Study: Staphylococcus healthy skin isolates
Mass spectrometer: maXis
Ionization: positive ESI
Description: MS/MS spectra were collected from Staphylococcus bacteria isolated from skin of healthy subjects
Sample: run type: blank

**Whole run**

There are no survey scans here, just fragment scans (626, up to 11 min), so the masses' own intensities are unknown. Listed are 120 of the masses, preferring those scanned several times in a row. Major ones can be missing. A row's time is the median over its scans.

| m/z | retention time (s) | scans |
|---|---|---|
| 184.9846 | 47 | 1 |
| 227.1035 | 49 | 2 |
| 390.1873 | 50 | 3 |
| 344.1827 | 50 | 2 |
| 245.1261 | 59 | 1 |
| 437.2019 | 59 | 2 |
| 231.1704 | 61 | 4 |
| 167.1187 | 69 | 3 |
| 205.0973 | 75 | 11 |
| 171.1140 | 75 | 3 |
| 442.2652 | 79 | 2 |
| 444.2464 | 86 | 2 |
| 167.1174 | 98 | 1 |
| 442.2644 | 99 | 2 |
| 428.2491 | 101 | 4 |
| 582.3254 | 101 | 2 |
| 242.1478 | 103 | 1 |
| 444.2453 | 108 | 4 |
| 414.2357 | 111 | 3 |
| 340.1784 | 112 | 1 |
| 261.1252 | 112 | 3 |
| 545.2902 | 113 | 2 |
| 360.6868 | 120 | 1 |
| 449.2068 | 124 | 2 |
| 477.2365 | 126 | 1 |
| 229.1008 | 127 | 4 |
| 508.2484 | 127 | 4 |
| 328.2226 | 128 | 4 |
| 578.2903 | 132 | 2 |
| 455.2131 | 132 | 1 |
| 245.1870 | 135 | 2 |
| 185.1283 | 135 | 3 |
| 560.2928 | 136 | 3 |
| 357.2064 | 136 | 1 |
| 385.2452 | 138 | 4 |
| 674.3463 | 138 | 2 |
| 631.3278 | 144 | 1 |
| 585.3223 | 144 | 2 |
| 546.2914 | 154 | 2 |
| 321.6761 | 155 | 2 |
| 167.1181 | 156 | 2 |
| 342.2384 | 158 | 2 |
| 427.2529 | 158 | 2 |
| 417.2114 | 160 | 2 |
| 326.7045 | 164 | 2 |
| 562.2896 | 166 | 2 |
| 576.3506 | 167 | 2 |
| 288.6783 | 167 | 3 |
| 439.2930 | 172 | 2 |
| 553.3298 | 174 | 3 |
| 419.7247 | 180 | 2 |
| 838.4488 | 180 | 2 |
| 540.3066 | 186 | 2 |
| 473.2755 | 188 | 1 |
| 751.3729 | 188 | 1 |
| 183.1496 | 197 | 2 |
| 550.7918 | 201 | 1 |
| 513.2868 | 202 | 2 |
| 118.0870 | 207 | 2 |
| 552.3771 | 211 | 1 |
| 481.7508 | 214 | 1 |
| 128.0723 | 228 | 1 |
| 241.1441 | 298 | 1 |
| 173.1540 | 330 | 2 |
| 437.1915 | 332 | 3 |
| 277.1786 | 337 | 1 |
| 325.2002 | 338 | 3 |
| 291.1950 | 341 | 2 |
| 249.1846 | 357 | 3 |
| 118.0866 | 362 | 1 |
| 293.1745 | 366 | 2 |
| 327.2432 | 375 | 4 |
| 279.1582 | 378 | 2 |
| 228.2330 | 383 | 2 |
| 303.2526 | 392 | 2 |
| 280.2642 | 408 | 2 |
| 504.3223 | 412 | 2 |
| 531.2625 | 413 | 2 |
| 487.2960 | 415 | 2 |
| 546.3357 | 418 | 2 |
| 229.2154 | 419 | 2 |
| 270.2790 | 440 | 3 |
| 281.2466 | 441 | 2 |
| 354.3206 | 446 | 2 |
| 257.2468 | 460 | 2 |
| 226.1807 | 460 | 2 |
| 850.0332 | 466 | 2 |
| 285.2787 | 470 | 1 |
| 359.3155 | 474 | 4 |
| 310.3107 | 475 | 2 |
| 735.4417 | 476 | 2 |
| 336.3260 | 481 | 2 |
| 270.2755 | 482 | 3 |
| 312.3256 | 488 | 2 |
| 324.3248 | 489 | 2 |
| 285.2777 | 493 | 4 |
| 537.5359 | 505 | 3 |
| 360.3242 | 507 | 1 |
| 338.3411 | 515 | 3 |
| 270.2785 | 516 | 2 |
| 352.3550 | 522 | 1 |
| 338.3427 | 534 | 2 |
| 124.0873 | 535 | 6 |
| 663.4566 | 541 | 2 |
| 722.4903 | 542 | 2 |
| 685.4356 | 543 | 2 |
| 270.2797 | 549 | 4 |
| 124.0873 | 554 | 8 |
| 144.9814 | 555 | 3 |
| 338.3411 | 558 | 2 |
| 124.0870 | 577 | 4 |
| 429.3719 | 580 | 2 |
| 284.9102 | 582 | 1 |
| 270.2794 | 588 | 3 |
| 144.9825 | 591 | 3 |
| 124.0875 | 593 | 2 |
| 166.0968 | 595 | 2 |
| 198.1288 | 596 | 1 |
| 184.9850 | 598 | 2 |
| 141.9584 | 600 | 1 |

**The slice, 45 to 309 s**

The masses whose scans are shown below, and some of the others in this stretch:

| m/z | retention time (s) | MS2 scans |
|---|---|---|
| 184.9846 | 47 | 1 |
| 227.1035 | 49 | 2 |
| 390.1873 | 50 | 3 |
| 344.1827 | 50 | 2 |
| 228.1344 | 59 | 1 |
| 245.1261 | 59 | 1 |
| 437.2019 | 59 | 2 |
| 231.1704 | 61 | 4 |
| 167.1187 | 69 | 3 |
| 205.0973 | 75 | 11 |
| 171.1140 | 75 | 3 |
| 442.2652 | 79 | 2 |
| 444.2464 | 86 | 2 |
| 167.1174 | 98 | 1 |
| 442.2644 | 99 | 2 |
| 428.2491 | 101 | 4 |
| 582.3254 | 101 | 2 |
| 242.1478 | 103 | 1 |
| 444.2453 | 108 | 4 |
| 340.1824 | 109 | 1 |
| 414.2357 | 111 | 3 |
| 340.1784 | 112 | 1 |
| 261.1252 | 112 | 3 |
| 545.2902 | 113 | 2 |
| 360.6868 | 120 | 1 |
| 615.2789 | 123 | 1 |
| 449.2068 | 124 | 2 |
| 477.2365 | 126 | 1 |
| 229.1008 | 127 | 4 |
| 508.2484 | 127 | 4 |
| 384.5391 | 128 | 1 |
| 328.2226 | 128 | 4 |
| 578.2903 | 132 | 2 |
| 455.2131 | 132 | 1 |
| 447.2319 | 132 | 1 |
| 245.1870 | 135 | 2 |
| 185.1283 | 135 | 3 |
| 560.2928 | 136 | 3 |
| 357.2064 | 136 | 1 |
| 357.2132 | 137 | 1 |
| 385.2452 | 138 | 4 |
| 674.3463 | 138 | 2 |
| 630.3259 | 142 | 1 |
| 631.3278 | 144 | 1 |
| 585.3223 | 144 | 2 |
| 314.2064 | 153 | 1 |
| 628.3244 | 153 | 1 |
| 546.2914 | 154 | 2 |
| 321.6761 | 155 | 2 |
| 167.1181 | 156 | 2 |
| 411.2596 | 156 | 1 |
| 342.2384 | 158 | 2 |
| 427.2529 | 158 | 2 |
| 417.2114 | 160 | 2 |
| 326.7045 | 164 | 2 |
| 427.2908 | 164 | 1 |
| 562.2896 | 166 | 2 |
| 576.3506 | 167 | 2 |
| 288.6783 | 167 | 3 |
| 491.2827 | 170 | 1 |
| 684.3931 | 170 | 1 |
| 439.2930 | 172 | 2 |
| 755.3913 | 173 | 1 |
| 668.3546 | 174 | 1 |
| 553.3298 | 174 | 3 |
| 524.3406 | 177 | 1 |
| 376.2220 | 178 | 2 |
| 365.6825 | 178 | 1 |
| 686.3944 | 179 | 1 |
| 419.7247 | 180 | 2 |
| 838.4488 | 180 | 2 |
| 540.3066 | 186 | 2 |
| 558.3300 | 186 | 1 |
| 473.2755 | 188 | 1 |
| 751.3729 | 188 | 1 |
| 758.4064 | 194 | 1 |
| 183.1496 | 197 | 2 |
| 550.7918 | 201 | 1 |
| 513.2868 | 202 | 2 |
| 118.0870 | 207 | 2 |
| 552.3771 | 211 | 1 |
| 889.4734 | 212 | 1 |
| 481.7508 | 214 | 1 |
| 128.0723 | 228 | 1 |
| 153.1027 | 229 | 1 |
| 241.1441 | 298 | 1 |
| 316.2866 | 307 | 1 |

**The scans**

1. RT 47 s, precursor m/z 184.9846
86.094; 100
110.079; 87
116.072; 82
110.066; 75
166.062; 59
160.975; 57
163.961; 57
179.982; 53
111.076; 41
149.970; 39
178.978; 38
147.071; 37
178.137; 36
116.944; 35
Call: Reads as inorganic or metal-containing ion. A better scan would help confirm this. Estimated probability 0.78.

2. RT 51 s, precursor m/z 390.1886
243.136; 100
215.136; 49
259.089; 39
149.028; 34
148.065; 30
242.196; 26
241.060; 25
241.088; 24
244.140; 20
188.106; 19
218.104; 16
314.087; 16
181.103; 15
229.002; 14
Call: Tentative composition C16H28N3O8+. A better scan would help confirm this. Estimated probability 0.68.
Structure candidates for C16H27N3O8 [M+H]+, most likely first:
0.13 Ile-Glu-Glu, CCC(C)C(N)C(=O)NC(CCC(=O)O)C(=O)NC(CCC(=O)O)C(=O)O
0.08 Leu-Glu-Glu, CC(C)CC(N)C(=O)NC(CCC(=O)O)C(=O)NC(CCC(=O)O)C(=O)O
0.79 other
Peak formulas, by exact mass:
188.106 C12H14NO+
215.136 C10H19N2O3+
218.104 C9H16NO5+
241.088 C15H13O3+

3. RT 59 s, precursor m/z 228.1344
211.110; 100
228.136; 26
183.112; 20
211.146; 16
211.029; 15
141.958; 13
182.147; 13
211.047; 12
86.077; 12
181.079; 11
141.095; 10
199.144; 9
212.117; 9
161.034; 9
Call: Likely formula C10H17N3O3 ([M+H]+, ion C10H18N3O3+). A better scan would help confirm this. Estimated probability 0.82.
Structure candidates for C10H17N3O3 [M+H]+, most likely first:
0.31 Cordycedipeptide A, CCC(C)C1NC(=O)C(CC(N)=O)NC1=O
0.11 CC(C)CC1NC(=O)C(CC(N)=O)NC1=O
0.58 other
Peak formulas, by exact mass:
183.112 C9H15N2O2+
211.110 C10H15N2O3+
228.136 C10H18N3O3+ (precursor)

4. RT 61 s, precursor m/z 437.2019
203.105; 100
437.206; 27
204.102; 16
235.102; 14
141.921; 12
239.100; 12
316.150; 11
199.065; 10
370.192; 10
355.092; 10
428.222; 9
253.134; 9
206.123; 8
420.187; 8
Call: Likely formula C20H28N4O7 ([M+H]+, ion C20H29N4O7+). A better scan would help confirm this. Estimated probability 0.88.
Structure candidates for C20H28N4O7 [M+H]+, most likely first:
0.17 CC(N)C(=O)NC(Cc1ccc(O)cc1)C(=O)N1CCCC1C(=O)NC(CO)C(=O)O (in silico)
0.83 other
Peak formulas, by exact mass:
204.102 C12H14NO2+
235.102 C7H15N4O5+
253.134 C16H17N2O+
437.206 C20H29N4O7+ (precursor)

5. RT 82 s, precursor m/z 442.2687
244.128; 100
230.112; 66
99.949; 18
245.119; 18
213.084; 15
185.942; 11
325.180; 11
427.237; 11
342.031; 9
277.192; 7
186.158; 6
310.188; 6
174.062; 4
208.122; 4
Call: Tentative composition C20H36N5O6+. A better scan would help confirm this. Estimated probability 0.71.
Peak formulas, by exact mass:
186.158 C9H20N3O+
213.084 C4H13N4O6+
230.112 C9H16N3O4+
277.192 C16H25N2O2+

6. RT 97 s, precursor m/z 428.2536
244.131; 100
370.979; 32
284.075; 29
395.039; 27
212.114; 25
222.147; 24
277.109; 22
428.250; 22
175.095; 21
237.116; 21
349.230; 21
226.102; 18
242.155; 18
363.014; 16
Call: Tentative composition C19H34N5O6+. A better scan would help confirm this. Estimated probability 0.73.
Structure candidates for C19H33N5O6 [M+H]+, most likely first:
0.09 CCC(C)C(NC(=O)C(C)N)C(=O)N1CCCC1C(=O)NC(CCC(N)=O)C(=O)O (in silico)
0.05 CC(C)CC(NC(=O)C(C)N)C(=O)N1CCCC1C(=O)NC(CCC(N)=O)C(=O)O (in silico)
0.86 other
Peak formulas, by exact mass:
175.095 C8H15O4+
222.147 C13H20NO2+
226.102 C6H16N3O6+
242.155 C16H20NO+
244.131 C10H18N3O4+
428.250 C19H34N5O6+ (precursor)

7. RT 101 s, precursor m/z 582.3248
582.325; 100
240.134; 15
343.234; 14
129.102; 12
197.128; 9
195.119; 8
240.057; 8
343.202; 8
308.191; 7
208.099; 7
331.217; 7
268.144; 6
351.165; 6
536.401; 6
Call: Likely formula C26H43N7O8 ([M+H]+, ion C26H44N7O8+). Estimated probability 0.88. Likely class: Polypeptides. A better scan would help confirm this.
Structure candidates for C26H43N7O8 [M+H]+, most likely first:
0.14 CC(C)C(NC(=O)C1CCCN1C(=O)C(CCCCN)NC(=O)C(CCC(N)=O)NC(=O)C1CCC(=O)N1)C(=O)O (in silico)
0.86 other
Peak formulas, by exact mass:
129.102 C6H13N2O+
197.128 C10H17N2O2+
240.134 C11H18N3O3+
268.144 C16H18N3O+
308.191 C11H26N5O5+
331.217 C23H27N2+
582.325 C26H44N7O8+ (precursor)

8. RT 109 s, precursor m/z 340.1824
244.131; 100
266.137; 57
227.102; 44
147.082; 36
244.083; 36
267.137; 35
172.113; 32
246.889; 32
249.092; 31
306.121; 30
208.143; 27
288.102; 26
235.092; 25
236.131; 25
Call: Precursor loses C5H8O4 to 208.143. No formula scored well. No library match.

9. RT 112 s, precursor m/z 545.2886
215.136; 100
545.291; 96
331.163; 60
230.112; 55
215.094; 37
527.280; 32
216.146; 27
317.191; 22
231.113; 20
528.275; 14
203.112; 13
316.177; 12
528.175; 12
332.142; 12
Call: Likely formula C23H40N6O9 ([M+H]+, ion C23H41N6O9+). A better scan would help confirm this. Estimated probability 0.86.
Structure candidates for C23H40N6O9 [M+H]+, most likely first:
0.18 CC(C)C(NC(=O)C1CCCN1C(=O)C(NC(=O)C(CCC(N)=O)NC(=O)C(N)C(C)O)C(C)O)C(=O)O (in silico)
0.82 other
Peak formulas, by exact mass:
203.112 C7H15N4O3+
216.146 C8H18N5O2+
316.177 C15H26NO6+
317.191 C12H25N6O4+
331.163 C13H23N4O6+
527.280 C23H39N6O8+
545.291 C23H41N6O9+ (precursor)

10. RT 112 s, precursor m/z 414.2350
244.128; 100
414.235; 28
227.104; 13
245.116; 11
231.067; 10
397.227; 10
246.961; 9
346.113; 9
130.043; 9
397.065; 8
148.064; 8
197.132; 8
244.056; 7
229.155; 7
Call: Likely formula C18H31N5O6 ([M+H]+, ion C18H32N5O6+). A better scan would help confirm this. Estimated probability 0.79.
Structure candidates for C18H31N5O6 [M+H]+, most likely first:
0.11 CCC(C)C(NC(=O)CN)C(=O)N1CCCC1C(=O)NC(CCC(N)=O)C(=O)O (in silico)
0.04 CC(C)CC(NC(=O)CN)C(=O)N1CCCC1C(=O)NC(CCC(N)=O)C(=O)O (in silico)
0.85 other
Peak formulas, by exact mass:
197.132 C15H17+
229.155 C11H21N2O3+
244.056 C8H10N3O6+
244.128 C10H18N3O4+
245.116 C15H17O3+
414.235 C18H32N5O6+ (precursor)

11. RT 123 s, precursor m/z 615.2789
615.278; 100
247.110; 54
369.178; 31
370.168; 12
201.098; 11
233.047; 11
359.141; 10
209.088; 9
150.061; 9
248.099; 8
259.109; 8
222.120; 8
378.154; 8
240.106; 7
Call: Likely formula C26H42N6O9S ([M+H]+, ion C26H43N6O9S+). Estimated probability 0.85. Likely class: Polypeptides. A better scan would help confirm this.
Structure candidates for C26H42N6O9S [M+H]+, most likely first:
0.19 CSCCC(NC(=O)C1CCCN1C(=O)C(CCC(=O)O)NC(=O)C(CCCCN)NC(=O)C1CCC(=O)N1)C(=O)O (in silico)
0.81 other
Peak formulas, by exact mass:
201.098 C7H13N4O3+
209.088 C5H13N4O5+
222.120 C6H16N5O4+
248.099 C7H14N5O5+
615.278 C26H43N6O9S+ (precursor)

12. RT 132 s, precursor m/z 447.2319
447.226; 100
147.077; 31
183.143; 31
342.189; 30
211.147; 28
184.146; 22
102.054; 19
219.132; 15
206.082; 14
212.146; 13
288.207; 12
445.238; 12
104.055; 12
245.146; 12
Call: Small ions: 102.054 C4H8NO2+. No formula scored well. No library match.

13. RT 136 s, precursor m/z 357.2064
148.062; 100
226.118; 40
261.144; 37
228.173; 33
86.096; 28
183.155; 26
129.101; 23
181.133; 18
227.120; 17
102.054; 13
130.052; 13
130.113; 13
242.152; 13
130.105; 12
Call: Small ions: 102.054 C4H8NO2+, 86.096 C5H12N+. Possible markers: 86.096 (leucine or isoleucine immonium). No formula scored well. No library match.

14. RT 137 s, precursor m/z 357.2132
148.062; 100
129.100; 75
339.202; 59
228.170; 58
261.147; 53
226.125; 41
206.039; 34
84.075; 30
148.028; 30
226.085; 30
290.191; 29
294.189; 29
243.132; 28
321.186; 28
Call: Likely formula C16H28N4O5 ([M+H]+, ion C16H29N4O5+). A better scan would help confirm this. Estimated probability 0.83.
Structure candidates for C16H28N4O5 [M+H]+, most likely first:
0.14 Pro-Gln-Ile, CCC(C)C(NC(=O)C(CCC(N)=O)NC(=O)C1CCCN1)C(=O)O
0.86 other
Peak formulas, by exact mass:
148.062 C5H10NO4+
228.170 C11H22N3O2+
243.132 C11H19N2O4+
339.202 C16H27N4O4+

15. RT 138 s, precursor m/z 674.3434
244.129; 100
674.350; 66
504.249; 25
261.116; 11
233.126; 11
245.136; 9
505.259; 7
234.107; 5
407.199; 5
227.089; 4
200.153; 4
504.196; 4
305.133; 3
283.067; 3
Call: Likely formula C32H47N7O9 ([M+H]+, ion C32H48N7O9+). A better scan would help confirm this. Estimated probability 0.74.
Structure candidates for C32H47N7O9 [M+H]+, most likely first:
0.09 CC(N)C(=O)NC(C(=O)N1CCCC1C(=O)NC(Cc1ccc(O)cc1)C(=O)N1CCCC1C(=O)NC(CCC(N)=O)C(=O)O)C(C)C
0.03 CCC(C)C(NC(=O)CN)C(=O)N1CCCC1C(=O)NC(Cc1ccc(O)cc1)C(=O)N1CCCC1C(=O)NC(CCC(N)=O)C(=O)O (in silico)
0.88 other

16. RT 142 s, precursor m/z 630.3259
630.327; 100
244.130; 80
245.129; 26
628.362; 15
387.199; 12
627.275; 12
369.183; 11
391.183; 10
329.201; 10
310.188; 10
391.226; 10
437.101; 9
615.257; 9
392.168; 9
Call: Tentative composition C30H44N7O8+. A better scan would help confirm this. Estimated probability 0.73.
Peak formulas, by exact mass:
369.183 C21H25N2O4+
630.327 C30H44N7O8+ (precursor)

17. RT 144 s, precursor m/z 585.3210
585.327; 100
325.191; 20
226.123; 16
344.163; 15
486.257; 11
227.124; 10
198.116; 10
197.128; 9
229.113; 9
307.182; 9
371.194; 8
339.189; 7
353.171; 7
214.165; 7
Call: Likely formula C26H44N6O9 ([M+H]+, ion C26H45N6O9+). A better scan would help confirm this. Estimated probability 0.87.
Peak formulas, by exact mass:
197.128 C10H17N2O2+
214.165 C9H20N5O+
226.123 C15H16NO+
229.113 C5H17N4O6+
307.182 C20H23N2O+
344.163 C11H26N3O9+
353.171 C17H25N2O6+
371.194 C16H27N4O6+
486.257 C21H36N5O8+
585.327 C26H45N6O9+ (precursor)

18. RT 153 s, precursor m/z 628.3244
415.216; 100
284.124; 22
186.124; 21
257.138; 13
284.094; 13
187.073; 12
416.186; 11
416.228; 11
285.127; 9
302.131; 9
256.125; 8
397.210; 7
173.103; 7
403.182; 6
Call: Likely formula C27H45N7O10 ([M+H]+, ion C27H46N7O10+). A better scan would help confirm this. Estimated probability 0.86.
Peak formulas, by exact mass:
173.103 C6H13N4O2+
186.124 C8H16N3O2+
256.125 C6H18N5O6+
416.186 C15H26N7O7+

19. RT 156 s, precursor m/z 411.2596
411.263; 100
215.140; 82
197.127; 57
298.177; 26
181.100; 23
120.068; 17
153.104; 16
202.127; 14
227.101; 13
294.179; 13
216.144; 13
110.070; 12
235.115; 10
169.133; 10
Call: Likely formula C20H34N4O5 ([M+H]+, ion C20H35N4O5+). A better scan would help confirm this. Estimated probability 0.86.
Peak formulas, by exact mass:
110.070 C5H8N3+
153.104 C8H13N2O+
169.133 C9H17N2O+
181.100 C14H13+
197.127 C10H17N2O2+
215.140 C10H19N2O3+
227.101 C10H15N2O4+
294.179 C15H24N3O3+
411.263 C20H35N4O5+ (precursor)

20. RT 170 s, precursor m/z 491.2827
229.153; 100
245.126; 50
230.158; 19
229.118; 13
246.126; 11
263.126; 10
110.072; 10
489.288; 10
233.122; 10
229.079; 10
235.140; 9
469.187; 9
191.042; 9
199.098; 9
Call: Likely formula C25H38N4O6 ([M+H]+, ion C25H39N4O6+). A better scan would help confirm this. Estimated probability 0.92.
Structure candidates for C25H38N4O6 [M+H]+, most likely first:
0.25 tyrosyl-l-valyl-l-prolyl-l-leucine, CC(C)CC(NC(=O)C1CCCN1C(=O)C(NC(=O)C(N)Cc1ccc(O)cc1)C(C)C)C(=O)O
0.06 CCC(C)C(NC(=O)C1CCCN1C(=O)C(NC(=O)C(N)Cc1ccc(O)cc1)C(C)C)C(=O)O (in silico)
0.69 other
Peak formulas, by exact mass:
229.118 C10H17N2O4+
229.153 C11H21N2O3+
233.122 C8H17N4O4+
235.140 C8H19N4O4+

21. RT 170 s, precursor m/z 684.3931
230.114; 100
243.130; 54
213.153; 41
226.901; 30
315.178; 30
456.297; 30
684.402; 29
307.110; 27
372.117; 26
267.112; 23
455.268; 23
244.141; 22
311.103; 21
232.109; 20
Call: Likely formula C31H53N7O10 ([M+H]+, ion C31H54N7O10+). A better scan would help confirm this. Estimated probability 0.78.
Peak formulas, by exact mass:
243.130 C6H19N4O6+
267.112 C16H15N2O2+

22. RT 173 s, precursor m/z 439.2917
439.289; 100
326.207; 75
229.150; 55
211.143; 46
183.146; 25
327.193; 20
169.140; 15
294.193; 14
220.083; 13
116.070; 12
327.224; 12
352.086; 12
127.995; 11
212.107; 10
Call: Likely formula C22H38N4O5 ([M+H]+, ion C22H39N4O5+). Estimated probability 0.86. Likely class: Polypeptides. A better scan would help confirm this.
Peak formulas, by exact mass:
116.070 C5H10NO2+
211.143 C11H19N2O2+
212.107 C14H14NO+
327.224 C17H31N2O4+
439.289 C22H39N4O5+ (precursor)

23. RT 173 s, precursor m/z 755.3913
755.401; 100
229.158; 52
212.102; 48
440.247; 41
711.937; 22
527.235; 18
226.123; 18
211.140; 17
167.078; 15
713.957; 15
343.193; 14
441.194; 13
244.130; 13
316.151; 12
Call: No formula scored well. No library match.

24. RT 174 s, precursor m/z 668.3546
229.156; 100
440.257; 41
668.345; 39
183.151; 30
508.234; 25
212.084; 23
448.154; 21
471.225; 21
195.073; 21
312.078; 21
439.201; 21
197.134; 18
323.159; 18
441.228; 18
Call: Likely formula C30H49N7O10 ([M+H]+, ion C30H50N7O10+). A better scan would help confirm this. Estimated probability 0.79.
Peak formulas, by exact mass:
183.151 C10H19N2O+
195.073 C4H11N4O5+
471.225 C23H35O10+

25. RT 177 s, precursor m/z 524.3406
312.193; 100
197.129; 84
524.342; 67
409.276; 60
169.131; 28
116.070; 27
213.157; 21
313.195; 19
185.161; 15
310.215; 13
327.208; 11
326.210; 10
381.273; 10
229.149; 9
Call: Tentative composition C26H46N5O6+. Estimated probability 0.58.
Structure candidates for C26H45N5O6 [M+H]+, most likely first:
0.21 CC(C)CC(NC(=O)C(N)C(C)C)C(=O)N1CCCC1C(=O)NC(C(=O)N1CCCC1C(=O)O)C(C)C
0.05 CC(C)CC(NC(=O)C(NC(=O)C1CCCN1C(=O)C(N)C(C)C)C(C)C)C(=O)N1CCCC1C(=O)O
0.04 CCC(C)C(N)C(=O)NC(C(=O)N1CCCC1C(=O)NC(C(=O)N1CCCC1C(=O)O)C(C)C)C(C)C (in silico)
0.70 other
Peak formulas, by exact mass:
116.070 C5H10NO2+
197.129 C10H17N2O2+
310.215 C16H28N3O3+
312.193 C15H26N3O4+
326.210 C16H28N3O4+
409.276 C21H37N4O4+
524.342 C26H46N5O6+ (precursor)

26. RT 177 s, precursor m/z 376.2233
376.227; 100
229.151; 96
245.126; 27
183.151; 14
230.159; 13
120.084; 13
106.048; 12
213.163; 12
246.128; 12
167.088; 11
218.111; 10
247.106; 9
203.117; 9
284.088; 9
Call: Small ions: 106.048 C3H8NO3+. No formula scored well. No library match.

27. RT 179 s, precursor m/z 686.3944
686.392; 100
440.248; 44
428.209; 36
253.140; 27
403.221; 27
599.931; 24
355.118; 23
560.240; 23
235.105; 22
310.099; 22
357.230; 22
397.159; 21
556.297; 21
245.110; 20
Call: Likely formula C33H51N9O7 ([M+H]+, ion C33H52N9O7+). A better scan would help confirm this. Estimated probability 0.71.
Structure candidates for C33H51N9O7 [M+H]+, most likely first:
0.30 CCC(C)C(NC(=O)C1CCCN1C(=O)C(Cc1ccccc1)NC(=O)C1CCCN1C(=O)CNC(=O)C(N)CCCNC(=N)N)C(=O)O
0.70 other

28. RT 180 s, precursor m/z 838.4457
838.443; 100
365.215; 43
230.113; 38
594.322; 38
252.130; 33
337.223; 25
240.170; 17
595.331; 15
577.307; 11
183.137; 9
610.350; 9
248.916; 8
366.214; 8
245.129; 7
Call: Likely formula C41H59N9O10 ([M+H]+, ion C41H60N9O10+). Estimated probability 0.90. Likely class: Peptidomimetics. A better scan would help confirm this.
Structure candidates for C41H59N9O10 [M+H]+, most likely first:
0.42 CCC(C)C(NC(=O)C1CCCN1C(=O)CNC(=O)C1CCCN1C(=O)C(Cc1ccccc1)NC(=O)C1CCCN1)C(=O)N1CCCC1C(=O)NC(CC(N)=O)C(=O)O
0.04 CC(C)CC(NC(=O)C1CCCN1C(=O)CNC(=O)C1CCCN1C(=O)C(Cc1ccccc1)NC(=O)C1CCCN1)C(=O)N1CCCC1C(=O)NC(CC(N)=O)C(=O)O (in silico)
0.54 other
Peak formulas, by exact mass:
183.137 C11H19O2+
838.443 C41H60N9O10+ (precursor)

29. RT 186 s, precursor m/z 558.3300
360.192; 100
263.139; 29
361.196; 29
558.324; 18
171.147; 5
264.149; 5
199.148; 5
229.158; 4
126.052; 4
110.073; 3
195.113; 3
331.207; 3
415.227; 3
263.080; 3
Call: Tentatively CC(C)C(N)C(=O)NC(C(=O)N1CCCC1C(=O)N1CCCC1C(=O)NC(Cc1ccccc1)C(=O)O)C(C)C or a related isomer (C29H43N5O6, [M+H]+). Estimated probability 0.64. Likely class: Polypeptides.
Peak formulas, by exact mass:
199.148 C15H19+
229.158 C16H21O+
263.139 C14H19N2O3+
264.149 C17H18N3+
360.192 C19H26N3O4+
558.324 C29H44N5O6+ (precursor)

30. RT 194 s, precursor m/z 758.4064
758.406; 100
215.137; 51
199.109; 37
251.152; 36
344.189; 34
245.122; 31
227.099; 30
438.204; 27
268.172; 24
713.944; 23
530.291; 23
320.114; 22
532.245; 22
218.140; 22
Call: Likely formula C37H55N7O10 ([M+H]+, ion C37H56N7O10+). A better scan would help confirm this. Estimated probability 0.79.
Structure candidates for C37H55N7O10 [M+H]+, most likely first:
0.16 CC(NC(=O)C(N)C(C)C)C(=O)N1CCCC1C(=O)NC(Cc1ccccc1)C(=O)N1CCCC1C(=O)NC(CCC(=O)O)C(=O)NC(C(=O)O)C(C)C (in silico)
0.84 other
Peak formulas, by exact mass:
199.109 C9H15N2O3+
227.099 C5H15N4O6+
758.406 C37H56N7O10+ (precursor)

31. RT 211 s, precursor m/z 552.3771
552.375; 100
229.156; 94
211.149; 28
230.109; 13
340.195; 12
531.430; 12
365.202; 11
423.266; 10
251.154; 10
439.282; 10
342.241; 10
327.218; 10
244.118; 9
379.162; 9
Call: Likely formula C28H49N5O6 ([M+H]+, ion C28H50N5O6+). A better scan would help confirm this. Estimated probability 0.84.
Structure candidates for C28H49N5O6 [M+H]+, most likely first:
0.09 CC(C)CC(N)C(=O)N1CCCC1C(=O)NC(CC(C)C)C(=O)N1CCCC1C(=O)NC(CC(C)C)C(=O)O
0.03 CCC(C)C(N)C(=O)N1CCCC1C(=O)NC(C(=O)N1CCCC1C(=O)NC(C(=O)O)C(C)CC)C(C)CC (in silico)
0.88 other
Peak formulas, by exact mass:
211.149 C16H19+
251.154 C17H19N2+
327.218 C18H31O5+
340.195 C15H26N5O4+
423.266 C26H35N2O3+
439.282 C23H39N2O6+
552.375 C28H50N5O6+ (precursor)

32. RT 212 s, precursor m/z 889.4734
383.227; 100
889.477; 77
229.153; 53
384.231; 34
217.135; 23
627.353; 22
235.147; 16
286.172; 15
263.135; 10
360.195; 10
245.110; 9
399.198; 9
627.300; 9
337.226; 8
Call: Tentatively CCC(C)C(NC(=O)C1CCCN1C(=O)CNC(=O)C1CCCN1C(=O)C(Cc1ccccc1)NC(=O)C1CCCN1C(=O)C(Cc1ccc(O)cc1)NC(=O)C(N)C(C)C)C(=O)O or a related isomer (C46H64N8O10, [M+H]+). Estimated probability 0.51. Likely class: Carboxylic acids and derivatives.
Structure candidates for C46H64N8O10 [M+H]+, most likely first:
0.38 CCC(C)C(NC(=O)C1CCCN1C(=O)CNC(=O)C1CCCN1C(=O)C(Cc1ccccc1)NC(=O)C1CCCN1C(=O)C(Cc1ccc(O)cc1)NC(=O)C(N)C(C)C)C(=O)O
0.62 other
Peak formulas, by exact mass:
217.135 C13H17N2O+
235.147 C18H19+
286.172 C8H24N5O6+
889.477 C46H65N8O10+ (precursor)

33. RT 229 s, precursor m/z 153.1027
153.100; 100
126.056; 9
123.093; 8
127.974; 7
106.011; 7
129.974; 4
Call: Tentative composition C8H13N2O+. A better scan would help confirm this.

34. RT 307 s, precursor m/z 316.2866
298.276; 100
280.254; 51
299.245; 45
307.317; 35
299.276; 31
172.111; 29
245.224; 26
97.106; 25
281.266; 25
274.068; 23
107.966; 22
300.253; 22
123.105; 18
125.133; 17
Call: Tentative composition C18H38NO3+. A better scan would help confirm this.

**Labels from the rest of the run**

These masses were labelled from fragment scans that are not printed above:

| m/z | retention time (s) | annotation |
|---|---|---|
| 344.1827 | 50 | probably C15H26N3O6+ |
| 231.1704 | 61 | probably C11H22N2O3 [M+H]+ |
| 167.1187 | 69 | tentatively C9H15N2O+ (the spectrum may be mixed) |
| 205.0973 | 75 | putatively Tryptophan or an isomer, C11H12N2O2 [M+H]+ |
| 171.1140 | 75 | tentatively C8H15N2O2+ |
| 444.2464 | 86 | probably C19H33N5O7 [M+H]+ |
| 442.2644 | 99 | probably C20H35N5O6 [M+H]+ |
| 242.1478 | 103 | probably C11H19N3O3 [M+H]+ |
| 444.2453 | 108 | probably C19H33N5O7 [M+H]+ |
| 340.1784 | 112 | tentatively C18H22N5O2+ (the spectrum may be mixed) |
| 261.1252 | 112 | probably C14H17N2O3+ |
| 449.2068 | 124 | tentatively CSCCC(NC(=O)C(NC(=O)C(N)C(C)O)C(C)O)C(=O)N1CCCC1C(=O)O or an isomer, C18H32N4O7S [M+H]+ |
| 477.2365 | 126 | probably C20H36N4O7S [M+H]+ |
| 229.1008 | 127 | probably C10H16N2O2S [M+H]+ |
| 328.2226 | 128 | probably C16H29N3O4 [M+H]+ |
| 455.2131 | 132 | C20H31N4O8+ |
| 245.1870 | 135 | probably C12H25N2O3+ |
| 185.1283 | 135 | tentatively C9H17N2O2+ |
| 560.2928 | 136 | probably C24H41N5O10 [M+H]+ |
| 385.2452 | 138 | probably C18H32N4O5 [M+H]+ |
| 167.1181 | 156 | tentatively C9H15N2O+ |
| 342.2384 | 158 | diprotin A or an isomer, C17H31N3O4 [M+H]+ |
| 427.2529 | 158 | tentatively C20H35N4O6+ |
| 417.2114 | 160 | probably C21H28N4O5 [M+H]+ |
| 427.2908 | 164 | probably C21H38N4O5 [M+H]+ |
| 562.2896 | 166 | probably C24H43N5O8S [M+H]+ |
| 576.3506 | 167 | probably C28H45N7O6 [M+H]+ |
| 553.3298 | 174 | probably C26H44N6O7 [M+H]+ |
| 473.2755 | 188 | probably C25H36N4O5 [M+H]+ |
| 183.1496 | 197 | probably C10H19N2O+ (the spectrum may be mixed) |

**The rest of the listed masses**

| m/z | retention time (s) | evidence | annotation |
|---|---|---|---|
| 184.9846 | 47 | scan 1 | probably an inorganic or metal-containing ion |
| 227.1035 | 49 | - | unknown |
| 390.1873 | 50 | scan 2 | tentatively C16H28N3O8+ |
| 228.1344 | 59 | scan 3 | probably C10H17N3O3 [M+H]+ |
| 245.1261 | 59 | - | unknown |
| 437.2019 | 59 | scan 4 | probably C20H28N4O7 [M+H]+ |
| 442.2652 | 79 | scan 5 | tentatively C20H36N5O6+ |
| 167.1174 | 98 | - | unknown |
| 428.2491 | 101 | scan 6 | tentatively C19H34N5O6+ |
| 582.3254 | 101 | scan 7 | probably C26H43N7O8 [M+H]+ |
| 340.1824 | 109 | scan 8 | unknown |
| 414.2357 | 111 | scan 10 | probably C18H31N5O6 [M+H]+ |
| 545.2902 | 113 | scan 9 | probably C23H40N6O9 [M+H]+ |
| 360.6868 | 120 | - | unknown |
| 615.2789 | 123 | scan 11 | probably C26H42N6O9S [M+H]+ |
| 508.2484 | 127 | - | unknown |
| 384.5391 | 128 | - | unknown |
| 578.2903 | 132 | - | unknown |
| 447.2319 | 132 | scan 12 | unknown |
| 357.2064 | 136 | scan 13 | unknown |
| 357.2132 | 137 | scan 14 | probably C16H28N4O5 [M+H]+ |
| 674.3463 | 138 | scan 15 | probably C32H47N7O9 [M+H]+ |
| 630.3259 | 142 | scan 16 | tentatively C30H44N7O8+ |
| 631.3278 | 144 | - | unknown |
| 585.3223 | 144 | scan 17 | probably C26H44N6O9 [M+H]+ |
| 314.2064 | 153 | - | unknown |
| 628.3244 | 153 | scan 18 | probably C27H45N7O10 [M+H]+ |
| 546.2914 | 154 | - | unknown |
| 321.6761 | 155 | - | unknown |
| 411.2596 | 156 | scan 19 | probably C20H34N4O5 [M+H]+ |
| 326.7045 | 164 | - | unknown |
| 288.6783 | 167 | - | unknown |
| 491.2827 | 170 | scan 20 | probably C25H38N4O6 [M+H]+ |
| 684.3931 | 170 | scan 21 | probably C31H53N7O10 [M+H]+ |
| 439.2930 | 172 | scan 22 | probably C22H38N4O5 [M+H]+ |
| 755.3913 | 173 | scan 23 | unknown |
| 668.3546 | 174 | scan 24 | probably C30H49N7O10 [M+H]+ |
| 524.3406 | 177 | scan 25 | tentatively C26H46N5O6+ |
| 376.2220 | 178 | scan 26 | unknown |
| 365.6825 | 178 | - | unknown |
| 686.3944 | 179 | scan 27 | probably C33H51N9O7 [M+H]+ |
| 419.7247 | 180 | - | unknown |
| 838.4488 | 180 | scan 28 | probably C41H59N9O10 [M+H]+ |
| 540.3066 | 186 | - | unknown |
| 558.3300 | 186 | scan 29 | tentatively CC(C)C(N)C(=O)NC(C(=O)N1CCCC1C(=O)N1CCCC1C(=O)NC(Cc1ccccc1)C(=O)O)C(C)C or an isomer, C29H43N5O6 [M+H]+ |
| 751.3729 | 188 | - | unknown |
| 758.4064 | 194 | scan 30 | probably C37H55N7O10 [M+H]+ |
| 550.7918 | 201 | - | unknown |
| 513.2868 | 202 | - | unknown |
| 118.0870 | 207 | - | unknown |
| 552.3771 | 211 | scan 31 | probably C28H49N5O6 [M+H]+ |
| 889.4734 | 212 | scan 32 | tentatively CCC(C)C(NC(=O)C1CCCN1C(=O)CNC(=O)C1CCCN1C(=O)C(Cc1ccccc1)NC(=O)C1CCCN1C(=O)C(Cc1ccc(O)cc1)NC(=O)C(N)C(C)C)C(=O)O or an isomer, C46H64N8O10 [M+H]+ |
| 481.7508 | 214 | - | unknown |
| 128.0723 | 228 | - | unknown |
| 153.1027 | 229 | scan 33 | tentatively C8H13N2O+ |
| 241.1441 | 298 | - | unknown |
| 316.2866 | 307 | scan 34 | tentatively C18H38NO3+ |